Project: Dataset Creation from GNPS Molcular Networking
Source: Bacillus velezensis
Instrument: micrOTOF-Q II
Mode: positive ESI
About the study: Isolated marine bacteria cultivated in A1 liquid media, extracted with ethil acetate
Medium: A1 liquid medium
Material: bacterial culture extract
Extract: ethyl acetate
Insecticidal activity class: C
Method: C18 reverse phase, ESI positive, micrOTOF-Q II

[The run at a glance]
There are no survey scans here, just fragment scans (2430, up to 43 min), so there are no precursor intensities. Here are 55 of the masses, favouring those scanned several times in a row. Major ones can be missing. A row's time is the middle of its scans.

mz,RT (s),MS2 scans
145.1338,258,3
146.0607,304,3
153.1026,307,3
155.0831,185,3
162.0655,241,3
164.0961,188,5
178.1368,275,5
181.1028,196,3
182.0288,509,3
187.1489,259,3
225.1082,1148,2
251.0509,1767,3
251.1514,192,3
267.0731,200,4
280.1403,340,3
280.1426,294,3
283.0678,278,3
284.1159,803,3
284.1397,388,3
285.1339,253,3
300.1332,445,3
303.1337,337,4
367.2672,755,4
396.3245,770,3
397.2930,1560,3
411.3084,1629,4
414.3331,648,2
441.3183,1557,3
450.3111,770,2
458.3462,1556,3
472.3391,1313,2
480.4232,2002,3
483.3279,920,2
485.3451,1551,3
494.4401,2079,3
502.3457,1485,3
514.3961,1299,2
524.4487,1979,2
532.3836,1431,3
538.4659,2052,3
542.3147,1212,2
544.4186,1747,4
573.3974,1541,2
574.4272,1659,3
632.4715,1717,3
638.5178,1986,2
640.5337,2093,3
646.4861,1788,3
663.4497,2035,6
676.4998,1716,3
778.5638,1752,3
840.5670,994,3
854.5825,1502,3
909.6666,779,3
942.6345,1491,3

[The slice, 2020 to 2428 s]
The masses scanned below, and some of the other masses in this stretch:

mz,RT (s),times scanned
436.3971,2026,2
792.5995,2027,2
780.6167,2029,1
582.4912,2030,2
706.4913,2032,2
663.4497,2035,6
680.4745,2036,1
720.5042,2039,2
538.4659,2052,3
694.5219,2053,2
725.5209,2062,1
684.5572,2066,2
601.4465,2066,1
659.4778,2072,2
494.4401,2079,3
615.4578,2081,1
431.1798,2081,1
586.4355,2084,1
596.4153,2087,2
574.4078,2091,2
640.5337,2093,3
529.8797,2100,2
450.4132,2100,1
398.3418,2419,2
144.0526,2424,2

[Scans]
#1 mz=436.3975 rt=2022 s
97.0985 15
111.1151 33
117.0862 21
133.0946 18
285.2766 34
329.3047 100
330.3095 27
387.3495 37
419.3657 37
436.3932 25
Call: Likely formula C24H50O5 ([M+NH4]+, ion C24H54NO5+). Some main peaks are unassigned, so the spectrum may be mixed.

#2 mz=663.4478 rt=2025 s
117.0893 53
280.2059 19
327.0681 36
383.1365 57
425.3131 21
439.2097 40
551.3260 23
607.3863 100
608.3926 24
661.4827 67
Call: Ion formula probably C42H64O4P+. This scan alone may not settle the call.

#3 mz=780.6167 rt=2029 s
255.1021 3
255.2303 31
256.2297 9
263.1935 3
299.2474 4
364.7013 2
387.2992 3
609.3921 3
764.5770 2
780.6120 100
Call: No formula scored well. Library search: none.

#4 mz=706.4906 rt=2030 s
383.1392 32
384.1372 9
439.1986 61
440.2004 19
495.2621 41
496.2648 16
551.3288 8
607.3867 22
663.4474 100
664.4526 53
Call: Formula candidates: C40H68NO9+, score 0.27. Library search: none.

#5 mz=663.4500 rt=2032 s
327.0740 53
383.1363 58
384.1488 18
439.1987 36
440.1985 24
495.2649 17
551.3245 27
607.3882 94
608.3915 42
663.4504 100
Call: [M+H]+ of C42H63O4P, probably Tris(2,4-di-tert-butylphenyl)phosphate, CC(C)(C)c1ccc(OP(=O)(Oc2ccc(C(C)(C)C)cc2C(C)(C)C)Oc2ccc(C(C)(C)C)cc2C(C)(C)C)c(C(C)(C)C)c1. (p = 0.73). Class: Organic phosphoric acids and derivatives. This scan alone may not settle the call.
Peak assignments:
- m/z 327.0740 C18H16O4P+
- m/z 383.1363 C22H24O4P+
- m/z 439.1987 C26H32O4P+
- m/z 495.2649 C30H40O4P+
- m/z 551.3245 C34H48O4P+
- m/z 607.3882 C38H56O4P+
- m/z 663.4504 C42H64O4P+ (precursor)
Possible structures for C42H63O4P [M+H]+ (probability):
- 0.73 Tris(2,4-di-tert-butylphenyl)phosphate, CC(C)(C)c1ccc(OP(=O)(Oc2ccc(C(C)(C)C)cc2C(C)(C)C)Oc2ccc(C(C)(C)C)cc2C(C)(C)C)c(C(C)(C)C)c1
- 0.27 other

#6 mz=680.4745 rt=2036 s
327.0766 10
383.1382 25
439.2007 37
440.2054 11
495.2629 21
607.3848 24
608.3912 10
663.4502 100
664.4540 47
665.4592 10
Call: Appears at about the same time as scan 5, and together they fit one molecule, C42H63O4P, as [M+H]+ there and [M+NH4]+ here. [M+NH4]+ of C42H63O4P, probably Tris(2,4-di-tert-butylphenyl)phosphate, CC(C)(C)c1ccc(OP(=O)(Oc2ccc(C(C)(C)C)cc2C(C)(C)C)Oc2ccc(C(C)(C)C)cc2C(C)(C)C)c(C(C)(C)C)c1. (p = 0.82).
Peak assignments:
- m/z 383.1382 C22H24O4P+
- m/z 439.2007 C26H32O4P+
- m/z 495.2629 C30H40O4P+
- m/z 607.3848 C38H56O4P+
- m/z 663.4502 C42H64O4P+
Possible structures for C42H63O4P [M+NH4]+ (probability):
- 0.82 Tris(2,4-di-tert-butylphenyl)phosphate, CC(C)(C)c1ccc(OP(=O)(Oc2ccc(C(C)(C)C)cc2C(C)(C)C)Oc2ccc(C(C)(C)C)cc2C(C)(C)C)c(C(C)(C)C)c1
- 0.18 other

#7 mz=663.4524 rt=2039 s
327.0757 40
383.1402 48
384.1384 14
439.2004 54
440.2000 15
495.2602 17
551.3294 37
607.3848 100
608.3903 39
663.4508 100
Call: Ion formula probably C42H64O4P+. (p = 0.84).
Peak assignments:
- m/z 383.1402 C22H24O4P+
- m/z 439.2004 C26H32O4P+
- m/z 495.2602 C30H40O4P+
- m/z 551.3294 C34H48O4P+
- m/z 607.3848 C38H56O4P+
- m/z 663.4508 C42H64O4P+ (precursor)

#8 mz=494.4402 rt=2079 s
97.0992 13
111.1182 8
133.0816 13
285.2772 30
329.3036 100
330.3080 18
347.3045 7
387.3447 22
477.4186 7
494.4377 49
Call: By mass alone: 111.1182 C8H15+, 97.0992 C7H13+. No formula scored well. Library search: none.

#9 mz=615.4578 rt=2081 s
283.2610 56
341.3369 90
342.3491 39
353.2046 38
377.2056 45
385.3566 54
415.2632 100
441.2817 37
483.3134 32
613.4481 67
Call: No formula scored well. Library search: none.

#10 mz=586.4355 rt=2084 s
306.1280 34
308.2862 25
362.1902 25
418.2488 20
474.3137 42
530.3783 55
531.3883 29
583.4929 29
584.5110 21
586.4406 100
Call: No formula scored well. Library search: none.

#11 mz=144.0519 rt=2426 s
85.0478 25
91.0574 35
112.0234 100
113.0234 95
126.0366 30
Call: Ion formula probably C3H6N5O2+.

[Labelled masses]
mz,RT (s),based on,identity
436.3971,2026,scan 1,"probably C24H50O5 [M+NH4]+ (the spectrum may be mixed), in a PEG-type series, so probably a contaminant"
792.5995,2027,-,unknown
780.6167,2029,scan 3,unknown
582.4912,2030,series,"probably an ethoxylated polymer, in a series 44.026 Da apart in neutral mass"
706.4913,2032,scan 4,unknown
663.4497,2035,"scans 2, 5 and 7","likely Tris(2,4-di-tert-butylphenyl)phosphate, C42H63O4P [M+H]+, usually a lab contaminant"
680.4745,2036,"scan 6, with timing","probably [M+NH4]+ of the molecule that gives 663.4497 (likely Tris(2,4-di-tert-butylphenyl)phosphate), usually a lab contaminant"
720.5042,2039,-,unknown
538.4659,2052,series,"probably an ethoxylated polymer, in a series 44.026 Da apart in neutral mass"
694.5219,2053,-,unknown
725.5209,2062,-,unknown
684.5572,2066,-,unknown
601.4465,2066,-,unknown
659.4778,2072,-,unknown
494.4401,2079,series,"probably an ethoxylated polymer, in a series 44.026 Da apart in neutral mass"
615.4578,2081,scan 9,unknown
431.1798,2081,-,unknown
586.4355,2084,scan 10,unknown
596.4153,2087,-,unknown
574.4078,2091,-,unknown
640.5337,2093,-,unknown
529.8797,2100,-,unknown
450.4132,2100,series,"probably an ethoxylated polymer, in a series 44.026 Da apart in neutral mass"
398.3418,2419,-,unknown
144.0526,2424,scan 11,tentatively C3H6N5O2+

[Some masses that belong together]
- At 2035 s, 2 masses probably come from one molecule, likely Tris(2,4-di-tert-butylphenyl)phosphate (C42H63O4P), usually a lab contaminant: 663.4497 [M+H]+ and 680.4745 [M+NH4]+.